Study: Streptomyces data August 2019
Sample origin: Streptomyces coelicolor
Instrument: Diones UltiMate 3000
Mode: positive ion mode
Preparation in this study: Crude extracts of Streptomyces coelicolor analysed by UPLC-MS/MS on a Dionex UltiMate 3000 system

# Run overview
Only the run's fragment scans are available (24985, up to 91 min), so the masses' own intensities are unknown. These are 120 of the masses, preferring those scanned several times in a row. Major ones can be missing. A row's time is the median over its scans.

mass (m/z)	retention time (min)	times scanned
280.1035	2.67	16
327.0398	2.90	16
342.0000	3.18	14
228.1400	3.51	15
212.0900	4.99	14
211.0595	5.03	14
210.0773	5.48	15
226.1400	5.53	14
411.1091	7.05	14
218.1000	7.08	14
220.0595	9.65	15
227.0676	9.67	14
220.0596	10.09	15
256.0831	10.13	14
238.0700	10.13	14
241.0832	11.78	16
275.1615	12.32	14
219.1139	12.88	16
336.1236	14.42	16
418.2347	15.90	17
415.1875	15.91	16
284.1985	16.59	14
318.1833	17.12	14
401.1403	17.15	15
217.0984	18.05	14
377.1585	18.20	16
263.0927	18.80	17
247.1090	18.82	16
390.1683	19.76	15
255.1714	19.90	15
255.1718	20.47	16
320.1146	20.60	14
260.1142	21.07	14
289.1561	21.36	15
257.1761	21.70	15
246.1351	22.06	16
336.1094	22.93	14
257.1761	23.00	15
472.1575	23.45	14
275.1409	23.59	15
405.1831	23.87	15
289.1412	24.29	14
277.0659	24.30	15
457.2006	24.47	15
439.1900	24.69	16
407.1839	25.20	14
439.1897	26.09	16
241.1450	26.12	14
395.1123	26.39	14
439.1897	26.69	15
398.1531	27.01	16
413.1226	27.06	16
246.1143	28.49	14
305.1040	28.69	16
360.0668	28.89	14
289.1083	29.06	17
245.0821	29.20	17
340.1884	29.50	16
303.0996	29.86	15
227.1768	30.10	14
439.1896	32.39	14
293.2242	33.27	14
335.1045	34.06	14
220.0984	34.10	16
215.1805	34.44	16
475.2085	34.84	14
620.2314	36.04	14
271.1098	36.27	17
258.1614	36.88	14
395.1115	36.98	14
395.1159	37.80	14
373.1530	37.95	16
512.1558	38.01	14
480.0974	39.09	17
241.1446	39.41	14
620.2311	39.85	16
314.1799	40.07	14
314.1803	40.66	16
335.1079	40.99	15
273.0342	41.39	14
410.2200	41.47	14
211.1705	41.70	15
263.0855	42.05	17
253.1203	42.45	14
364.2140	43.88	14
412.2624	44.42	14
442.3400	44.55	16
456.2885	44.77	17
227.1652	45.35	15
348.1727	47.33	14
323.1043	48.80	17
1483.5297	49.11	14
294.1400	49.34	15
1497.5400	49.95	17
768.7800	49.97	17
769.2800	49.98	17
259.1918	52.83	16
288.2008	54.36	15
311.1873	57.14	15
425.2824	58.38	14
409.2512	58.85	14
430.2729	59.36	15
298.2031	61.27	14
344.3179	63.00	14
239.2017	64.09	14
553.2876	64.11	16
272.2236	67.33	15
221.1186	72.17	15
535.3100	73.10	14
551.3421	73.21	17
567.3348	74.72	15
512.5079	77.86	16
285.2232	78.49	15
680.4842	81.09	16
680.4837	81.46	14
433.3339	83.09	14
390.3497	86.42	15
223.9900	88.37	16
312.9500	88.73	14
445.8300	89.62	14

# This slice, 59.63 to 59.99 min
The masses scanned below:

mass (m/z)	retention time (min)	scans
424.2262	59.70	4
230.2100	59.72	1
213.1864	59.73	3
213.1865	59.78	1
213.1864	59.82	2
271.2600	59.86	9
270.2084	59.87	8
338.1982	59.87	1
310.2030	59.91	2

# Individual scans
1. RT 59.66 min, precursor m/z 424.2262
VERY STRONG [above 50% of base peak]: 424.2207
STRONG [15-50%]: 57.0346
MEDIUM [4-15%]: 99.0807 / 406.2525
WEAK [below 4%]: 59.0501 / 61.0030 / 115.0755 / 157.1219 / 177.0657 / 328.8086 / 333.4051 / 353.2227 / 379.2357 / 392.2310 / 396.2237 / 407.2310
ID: Fragments with one fitting formula: 59.0501 C3H7O+, 57.0346 C3H5O+. No confident formula. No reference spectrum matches.

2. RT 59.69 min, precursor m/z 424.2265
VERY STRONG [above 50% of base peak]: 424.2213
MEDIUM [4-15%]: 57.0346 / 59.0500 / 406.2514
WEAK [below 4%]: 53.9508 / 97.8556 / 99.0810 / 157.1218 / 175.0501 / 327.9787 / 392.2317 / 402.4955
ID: Fragments with one fitting formula: 99.0810 C6H11O+, 59.0500 C3H7O+, 57.0346 C3H5O+. No confident formula. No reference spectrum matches.

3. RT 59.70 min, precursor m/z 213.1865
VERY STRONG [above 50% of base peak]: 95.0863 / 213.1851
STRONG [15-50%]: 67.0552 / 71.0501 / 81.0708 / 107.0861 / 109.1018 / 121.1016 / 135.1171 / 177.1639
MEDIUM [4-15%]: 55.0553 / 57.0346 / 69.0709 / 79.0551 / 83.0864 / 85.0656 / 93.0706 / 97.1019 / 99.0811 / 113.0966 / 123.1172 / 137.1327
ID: Ion formula C13H25O2+; adduct and structure open.
Peak formulas, by exact mass:
  55.0553 C4H7+ loss of C9H18O2
  57.0346 C3H5O+ loss of C10H20O
  67.0552 C5H7+ loss of C8H18O2
  69.0709 C5H9+ loss of C8H16O2
  71.0501 C4H7O+ loss of C9H18O
  79.0551 C6H7+
  81.0708 C6H9+ loss of C7H16O2
  83.0864 C6H11+ loss of C7H14O2
  85.0656 C5H9O+ loss of C8H16O
  93.0706 C7H9+
  95.0863 C7H11+ loss of C6H14O2
  97.1019 C7H13+ loss of C6H12O2
  99.0811 C6H11O+ loss of C7H14O
  107.0861 C8H11+
  109.1018 C8H13+ loss of C5H12O2
  113.0966 C7H13O+ loss of C6H12O
  123.1172 C9H15+ loss of C4H10O2
  135.1171 C10H15+
  137.1327 C10H17+ loss of C3H8O2
  177.1639 C13H21+ loss of 2 H2O
  213.1851 C13H25O2+ (precursor)

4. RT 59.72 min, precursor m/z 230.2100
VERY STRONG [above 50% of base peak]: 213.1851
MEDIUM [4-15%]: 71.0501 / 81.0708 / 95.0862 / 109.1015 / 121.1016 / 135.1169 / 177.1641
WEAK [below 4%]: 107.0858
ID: No confident formula. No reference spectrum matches.

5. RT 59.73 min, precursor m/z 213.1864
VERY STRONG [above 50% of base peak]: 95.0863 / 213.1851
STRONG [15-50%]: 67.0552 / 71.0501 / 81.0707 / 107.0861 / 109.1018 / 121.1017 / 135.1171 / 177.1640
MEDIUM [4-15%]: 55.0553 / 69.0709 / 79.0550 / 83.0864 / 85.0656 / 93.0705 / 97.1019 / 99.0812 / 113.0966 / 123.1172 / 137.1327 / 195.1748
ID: Ion formula C13H25O2+; adduct and structure open.
Peak formulas, by exact mass:
  55.0553 C4H7+ loss of C9H18O2
  67.0552 C5H7+ loss of C8H18O2
  69.0709 C5H9+ loss of C8H16O2
  71.0501 C4H7O+ loss of C9H18O
  79.0550 C6H7+
  81.0707 C6H9+ loss of C7H16O2
  83.0864 C6H11+ loss of C7H14O2
  85.0656 C5H9O+ loss of C8H16O
  93.0705 C7H9+
  95.0863 C7H11+ loss of C6H14O2
  97.1019 C7H13+ loss of C6H12O2
  99.0812 C6H11O+ loss of C7H14O
  107.0861 C8H11+
  109.1018 C8H13+ loss of C5H12O2
  113.0966 C7H13O+ loss of C6H12O
  123.1172 C9H15+ loss of C4H10O2
  135.1171 C10H15+
  137.1327 C10H17+ loss of C3H8O2
  177.1640 C13H21+ loss of 2 H2O
  195.1748 C13H23O+ loss of H2O
  213.1851 C13H25O2+ (precursor)

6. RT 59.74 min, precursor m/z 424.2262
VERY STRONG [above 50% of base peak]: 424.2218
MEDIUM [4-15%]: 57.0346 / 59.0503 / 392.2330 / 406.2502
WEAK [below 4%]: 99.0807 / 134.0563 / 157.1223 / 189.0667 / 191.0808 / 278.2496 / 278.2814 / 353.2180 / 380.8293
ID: Best ion formula, uncertain: C24H30N3O4+.

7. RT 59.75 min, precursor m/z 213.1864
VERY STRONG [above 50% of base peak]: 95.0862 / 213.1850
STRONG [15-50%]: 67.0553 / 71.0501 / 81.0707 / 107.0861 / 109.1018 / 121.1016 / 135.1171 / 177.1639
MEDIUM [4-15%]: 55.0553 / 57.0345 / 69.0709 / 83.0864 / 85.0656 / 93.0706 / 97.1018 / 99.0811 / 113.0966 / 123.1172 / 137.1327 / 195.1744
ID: Ion formula C13H25O2+; adduct and structure open.
Peak formulas, by exact mass:
  55.0553 C4H7+ loss of C9H18O2
  57.0345 C3H5O+ loss of C10H20O
  67.0553 C5H7+ loss of C8H18O2
  69.0709 C5H9+ loss of C8H16O2
  71.0501 C4H7O+ loss of C9H18O
  81.0707 C6H9+ loss of C7H16O2
  83.0864 C6H11+ loss of C7H14O2
  85.0656 C5H9O+ loss of C8H16O
  93.0706 C7H9+
  95.0862 C7H11+ loss of C6H14O2
  97.1018 C7H13+ loss of C6H12O2
  99.0811 C6H11O+ loss of C7H14O
  107.0861 C8H11+
  109.1018 C8H13+ loss of C5H12O2
  113.0966 C7H13O+ loss of C6H12O
  123.1172 C9H15+ loss of C4H10O2
  135.1171 C10H15+
  137.1327 C10H17+ loss of C3H8O2
  177.1639 C13H21+ loss of 2 H2O
  195.1744 C13H23O+ loss of H2O
  213.1850 C13H25O2+ (precursor)

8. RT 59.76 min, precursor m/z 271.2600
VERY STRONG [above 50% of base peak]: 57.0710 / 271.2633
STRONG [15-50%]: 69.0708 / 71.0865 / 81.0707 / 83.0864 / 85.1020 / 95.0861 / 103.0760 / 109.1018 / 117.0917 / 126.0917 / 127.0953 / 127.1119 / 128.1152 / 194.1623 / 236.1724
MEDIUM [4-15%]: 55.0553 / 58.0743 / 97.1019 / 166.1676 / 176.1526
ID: Fragments with one fitting formula: 71.0865 C5H11+, 69.0708 C5H9+, 55.0553 C4H7+. No confident formula. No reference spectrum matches.

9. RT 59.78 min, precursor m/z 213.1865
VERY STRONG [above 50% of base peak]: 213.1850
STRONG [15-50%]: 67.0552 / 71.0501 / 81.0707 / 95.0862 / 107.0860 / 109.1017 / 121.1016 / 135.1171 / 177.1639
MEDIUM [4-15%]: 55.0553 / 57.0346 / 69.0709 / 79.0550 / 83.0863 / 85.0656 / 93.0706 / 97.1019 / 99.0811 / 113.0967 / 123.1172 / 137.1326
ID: Ion formula C13H25O2+; adduct and structure open.
Peak formulas, by exact mass:
  55.0553 C4H7+ loss of C9H18O2
  57.0346 C3H5O+ loss of C10H20O
  67.0552 C5H7+ loss of C8H18O2
  69.0709 C5H9+ loss of C8H16O2
  71.0501 C4H7O+ loss of C9H18O
  79.0550 C6H7+
  81.0707 C6H9+ loss of C7H16O2
  83.0863 C6H11+ loss of C7H14O2
  85.0656 C5H9O+ loss of C8H16O
  93.0706 C7H9+
  95.0862 C7H11+ loss of C6H14O2
  97.1019 C7H13+ loss of C6H12O2
  99.0811 C6H11O+ loss of C7H14O
  107.0860 C8H11+
  109.1017 C8H13+ loss of C5H12O2
  113.0967 C7H13O+ loss of C6H12O
  123.1172 C9H15+ loss of C4H10O2
  135.1171 C10H15+
  137.1326 C10H17+ loss of C3H8O2
  177.1639 C13H21+ loss of 2 H2O
  213.1850 C13H25O2+ (precursor)

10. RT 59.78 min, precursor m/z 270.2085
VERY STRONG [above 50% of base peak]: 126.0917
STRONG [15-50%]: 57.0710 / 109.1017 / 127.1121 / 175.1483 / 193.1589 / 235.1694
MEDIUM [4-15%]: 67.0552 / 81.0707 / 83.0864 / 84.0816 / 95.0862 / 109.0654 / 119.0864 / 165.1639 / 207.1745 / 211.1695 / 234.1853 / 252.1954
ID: Best ion formula, uncertain: C15H28NO3+.
Peak formulas, by exact mass:
  57.0710 C4H9+
  67.0552 C5H7+
  81.0707 C6H9+ loss of C9H19NO3
  83.0864 C6H11+ loss of C9H17NO3
  84.0816 C5H10N+ loss of C10H18O3
  95.0862 C7H11+ loss of C8H17NO3
  109.0654 C7H9O+ loss of C8H19NO2
  109.1017 C8H13+ loss of C7H15NO3
  119.0864 C9H11+
  126.0917 C7H12NO+ loss of C8H16O2
  127.1121 C8H15O+ loss of C7H13NO2
  165.1639 C12H21+ loss of C3H7NO3
  175.1483 C13H19+
  193.1589 C13H21O+ loss of C2H7NO2
  207.1745 C14H23O+ loss of CH5NO2
  211.1695 C13H23O2+ loss of C2H5NO
  234.1853 C15H24NO+ loss of 2 H2O
  235.1694 C15H23O2+ loss of H2O + NH3
  252.1954 C15H26NO2+ loss of H2O

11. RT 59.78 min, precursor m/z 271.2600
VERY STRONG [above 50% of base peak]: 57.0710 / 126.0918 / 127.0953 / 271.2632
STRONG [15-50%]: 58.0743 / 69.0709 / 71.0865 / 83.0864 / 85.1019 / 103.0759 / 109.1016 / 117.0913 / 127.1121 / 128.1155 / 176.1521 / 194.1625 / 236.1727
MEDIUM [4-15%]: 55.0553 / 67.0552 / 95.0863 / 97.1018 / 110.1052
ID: Fragments with one fitting formula: 71.0865 C5H11+, 69.0709 C5H9+, 67.0552 C5H7+, 57.0710 C4H9+, 55.0553 C4H7+. No confident formula. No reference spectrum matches.

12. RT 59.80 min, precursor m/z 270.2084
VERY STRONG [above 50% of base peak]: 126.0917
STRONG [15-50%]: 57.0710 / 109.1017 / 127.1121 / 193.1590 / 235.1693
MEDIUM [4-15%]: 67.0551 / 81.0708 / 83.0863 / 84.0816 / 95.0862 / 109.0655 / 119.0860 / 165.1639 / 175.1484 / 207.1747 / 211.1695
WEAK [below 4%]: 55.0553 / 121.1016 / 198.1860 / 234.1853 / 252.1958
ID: Best ion formula, uncertain: C15H28NO3+.
Peak formulas, by exact mass:
  57.0710 C4H9+
  67.0551 C5H7+
  81.0708 C6H9+ loss of C9H19NO3
  83.0863 C6H11+ loss of C9H17NO3
  84.0816 C5H10N+ loss of C10H18O3
  95.0862 C7H11+ loss of C8H17NO3
  109.0655 C7H9O+ loss of C8H19NO2
  109.1017 C8H13+ loss of C7H15NO3
  119.0860 C9H11+
  126.0917 C7H12NO+ loss of C8H16O2
  127.1121 C8H15O+ loss of C7H13NO2
  165.1639 C12H21+ loss of C3H7NO3
  175.1484 C13H19+
  193.1590 C13H21O+ loss of C2H7NO2
  207.1747 C14H23O+ loss of CH5NO2
  211.1695 C13H23O2+ loss of C2H5NO
  235.1693 C15H23O2+ loss of H2O + NH3

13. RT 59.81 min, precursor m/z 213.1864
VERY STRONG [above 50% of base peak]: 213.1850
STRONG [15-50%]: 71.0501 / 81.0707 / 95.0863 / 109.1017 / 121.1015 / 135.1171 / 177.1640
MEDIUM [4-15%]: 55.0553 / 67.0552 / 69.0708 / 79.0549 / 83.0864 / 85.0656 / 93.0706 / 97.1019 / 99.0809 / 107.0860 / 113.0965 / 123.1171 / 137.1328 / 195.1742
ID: Ion formula C13H25O2+; adduct and structure open.
Peak formulas, by exact mass:
  55.0553 C4H7+ loss of C9H18O2
  67.0552 C5H7+ loss of C8H18O2
  69.0708 C5H9+ loss of C8H16O2
  71.0501 C4H7O+ loss of C9H18O
  79.0549 C6H7+
  81.0707 C6H9+ loss of C7H16O2
  83.0864 C6H11+ loss of C7H14O2
  85.0656 C5H9O+ loss of C8H16O
  93.0706 C7H9+
  95.0863 C7H11+ loss of C6H14O2
  97.1019 C7H13+ loss of C6H12O2
  99.0809 C6H11O+ loss of C7H14O
  107.0860 C8H11+
  109.1017 C8H13+ loss of C5H12O2
  113.0965 C7H13O+ loss of C6H12O
  123.1171 C9H15+ loss of C4H10O2
  135.1171 C10H15+
  137.1328 C10H17+ loss of C3H8O2
  177.1640 C13H21+ loss of 2 H2O
  195.1742 C13H23O+ loss of H2O
  213.1850 C13H25O2+ (precursor)

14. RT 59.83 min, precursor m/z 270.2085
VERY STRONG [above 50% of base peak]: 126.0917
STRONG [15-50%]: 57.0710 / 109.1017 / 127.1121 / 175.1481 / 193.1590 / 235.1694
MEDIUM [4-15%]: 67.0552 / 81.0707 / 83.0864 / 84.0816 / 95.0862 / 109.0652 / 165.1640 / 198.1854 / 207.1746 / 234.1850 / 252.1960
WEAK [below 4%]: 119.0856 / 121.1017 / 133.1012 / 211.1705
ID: C15H28NO3+; most likely C15H27NO3 as [M+H]+. No structure assigned.
Peak formulas, by exact mass:
  57.0710 C4H9+
  67.0552 C5H7+
  81.0707 C6H9+ loss of C9H19NO3
  83.0864 C6H11+ loss of C9H17NO3
  84.0816 C5H10N+ loss of C10H18O3
  95.0862 C7H11+ loss of C8H17NO3
  109.0652 C7H9O+ loss of C8H19NO2
  109.1017 C8H13+ loss of C7H15NO3
  126.0917 C7H12NO+ loss of C8H16O2
  127.1121 C8H15O+ loss of C7H13NO2
  165.1640 C12H21+ loss of C3H7NO3
  175.1481 C13H19+
  193.1590 C13H21O+ loss of C2H7NO2
  198.1854 C12H24NO+ loss of C3H4O2
  207.1746 C14H23O+ loss of CH5NO2
  234.1850 C15H24NO+ loss of 2 H2O
  235.1694 C15H23O2+ loss of H2O + NH3
  252.1960 C15H26NO2+ loss of H2O

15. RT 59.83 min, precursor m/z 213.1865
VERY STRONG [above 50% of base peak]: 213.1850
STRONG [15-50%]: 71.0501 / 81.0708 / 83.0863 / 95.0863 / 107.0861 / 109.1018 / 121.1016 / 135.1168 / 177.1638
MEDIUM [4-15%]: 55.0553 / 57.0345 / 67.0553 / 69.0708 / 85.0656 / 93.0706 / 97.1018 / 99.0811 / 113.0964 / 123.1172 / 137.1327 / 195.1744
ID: Ion formula C13H25O2+; adduct and structure open.
Peak formulas, by exact mass:
  55.0553 C4H7+ loss of C9H18O2
  57.0345 C3H5O+ loss of C10H20O
  67.0553 C5H7+ loss of C8H18O2
  69.0708 C5H9+ loss of C8H16O2
  71.0501 C4H7O+ loss of C9H18O
  81.0708 C6H9+ loss of C7H16O2
  83.0863 C6H11+ loss of C7H14O2
  85.0656 C5H9O+ loss of C8H16O
  93.0706 C7H9+
  95.0863 C7H11+ loss of C6H14O2
  97.1018 C7H13+ loss of C6H12O2
  99.0811 C6H11O+ loss of C7H14O
  107.0861 C8H11+
  109.1018 C8H13+ loss of C5H12O2
  113.0964 C7H13O+ loss of C6H12O
  123.1172 C9H15+ loss of C4H10O2
  135.1168 C10H15+
  137.1327 C10H17+ loss of C3H8O2
  177.1638 C13H21+ loss of 2 H2O
  195.1744 C13H23O+ loss of H2O
  213.1850 C13H25O2+ (precursor)

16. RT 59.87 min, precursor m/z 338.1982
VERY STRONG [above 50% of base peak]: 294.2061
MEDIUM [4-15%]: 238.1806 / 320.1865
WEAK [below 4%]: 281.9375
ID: Ion formula C18H28NO5+; adduct and structure open.
Peak formulas, by exact mass:
  238.1806 C14H24NO2+ loss of C4H4O3
  294.2061 C17H28NO3+ loss of CO2
  320.1865 C18H26NO4+ loss of H2O

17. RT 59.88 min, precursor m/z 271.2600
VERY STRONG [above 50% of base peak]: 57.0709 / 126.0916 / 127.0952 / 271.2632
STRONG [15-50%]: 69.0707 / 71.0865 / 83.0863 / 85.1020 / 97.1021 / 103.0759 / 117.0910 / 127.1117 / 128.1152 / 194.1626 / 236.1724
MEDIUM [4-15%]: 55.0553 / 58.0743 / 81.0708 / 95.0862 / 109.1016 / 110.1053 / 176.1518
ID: Fragments with one fitting formula: 71.0865 C5H11+, 69.0707 C5H9+, 57.0709 C4H9+. No confident formula. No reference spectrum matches.

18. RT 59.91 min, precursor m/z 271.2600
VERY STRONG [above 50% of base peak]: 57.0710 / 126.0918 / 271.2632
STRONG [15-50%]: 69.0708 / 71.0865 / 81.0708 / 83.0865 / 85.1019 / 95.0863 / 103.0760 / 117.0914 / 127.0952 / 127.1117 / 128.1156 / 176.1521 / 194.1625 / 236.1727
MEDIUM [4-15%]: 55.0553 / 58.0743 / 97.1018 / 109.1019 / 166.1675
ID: Fragments with one fitting formula: 71.0865 C5H11+, 69.0708 C5H9+, 57.0710 C4H9+, 55.0553 C4H7+. No confident formula. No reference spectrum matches.

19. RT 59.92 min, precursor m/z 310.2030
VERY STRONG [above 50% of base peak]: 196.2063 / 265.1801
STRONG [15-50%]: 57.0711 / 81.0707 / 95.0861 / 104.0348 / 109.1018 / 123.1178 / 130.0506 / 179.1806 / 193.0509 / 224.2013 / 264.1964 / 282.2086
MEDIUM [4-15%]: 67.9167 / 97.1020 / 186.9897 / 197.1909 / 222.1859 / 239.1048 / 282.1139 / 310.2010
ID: Ion formula C17H28NO4+; adduct and structure open.
Peak formulas, by exact mass:
  81.0707 C6H9+
  95.0861 C7H11+
  97.1020 C7H13+
  104.0348 C3H6NO3+
  109.1018 C8H13+
  123.1178 C9H15+ loss of C8H13NO4
  130.0506 C5H8NO3+ loss of C12H20O
  179.1806 C13H23+ loss of C4H5NO4
  196.2063 C13H26N+ loss of C4H2O4
  197.1909 C13H25O+ loss of C4H3NO3
  222.1859 C14H24NO+ loss of C3H4O3
  224.2013 C14H26NO+ loss of C3H2O3
  264.1964 C16H26NO2+ loss of CH2O2
  265.1801 C16H25O3+ loss of CH3NO
  282.2086 C16H28NO3+ loss of CO
  310.2010 C17H28NO4+ (precursor)

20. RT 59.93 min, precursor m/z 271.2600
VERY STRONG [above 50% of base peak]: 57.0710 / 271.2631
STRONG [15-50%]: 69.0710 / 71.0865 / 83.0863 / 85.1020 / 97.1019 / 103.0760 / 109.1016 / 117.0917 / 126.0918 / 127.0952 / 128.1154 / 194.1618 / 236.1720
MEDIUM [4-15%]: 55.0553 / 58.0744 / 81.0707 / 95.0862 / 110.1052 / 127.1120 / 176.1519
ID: Fragments with one fitting formula: 71.0865 C5H11+, 69.0710 C5H9+, 57.0710 C4H9+, 55.0553 C4H7+. No confident formula. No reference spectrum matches.

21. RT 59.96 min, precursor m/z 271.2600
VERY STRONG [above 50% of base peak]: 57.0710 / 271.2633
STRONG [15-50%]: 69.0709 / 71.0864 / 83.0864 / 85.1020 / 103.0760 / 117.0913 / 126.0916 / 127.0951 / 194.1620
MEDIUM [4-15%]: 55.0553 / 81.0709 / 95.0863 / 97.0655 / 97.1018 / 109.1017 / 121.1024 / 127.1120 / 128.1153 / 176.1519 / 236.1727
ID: Fragments with one fitting formula: 71.0864 C5H11+, 69.0709 C5H9+, 55.0553 C4H7+. No confident formula. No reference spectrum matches.

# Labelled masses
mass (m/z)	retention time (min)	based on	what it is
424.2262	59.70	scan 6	tentatively C24H30N3O4+
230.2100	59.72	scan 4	no label
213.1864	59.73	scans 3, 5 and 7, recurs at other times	C13H25O2+ (perhaps background, or a peak's tail)
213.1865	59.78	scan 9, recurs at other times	C13H25O2+ (perhaps background, or a peak's tail)
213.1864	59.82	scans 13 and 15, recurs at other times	C13H25O2+ (perhaps background, or a peak's tail)
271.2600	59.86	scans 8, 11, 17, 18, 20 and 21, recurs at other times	no label (perhaps background, or a peak's tail)
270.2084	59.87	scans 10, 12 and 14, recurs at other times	probably C15H27NO3 [M+H]+ (perhaps background, or a peak's tail)
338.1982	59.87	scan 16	C18H28NO5+
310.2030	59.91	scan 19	C17H28NO4+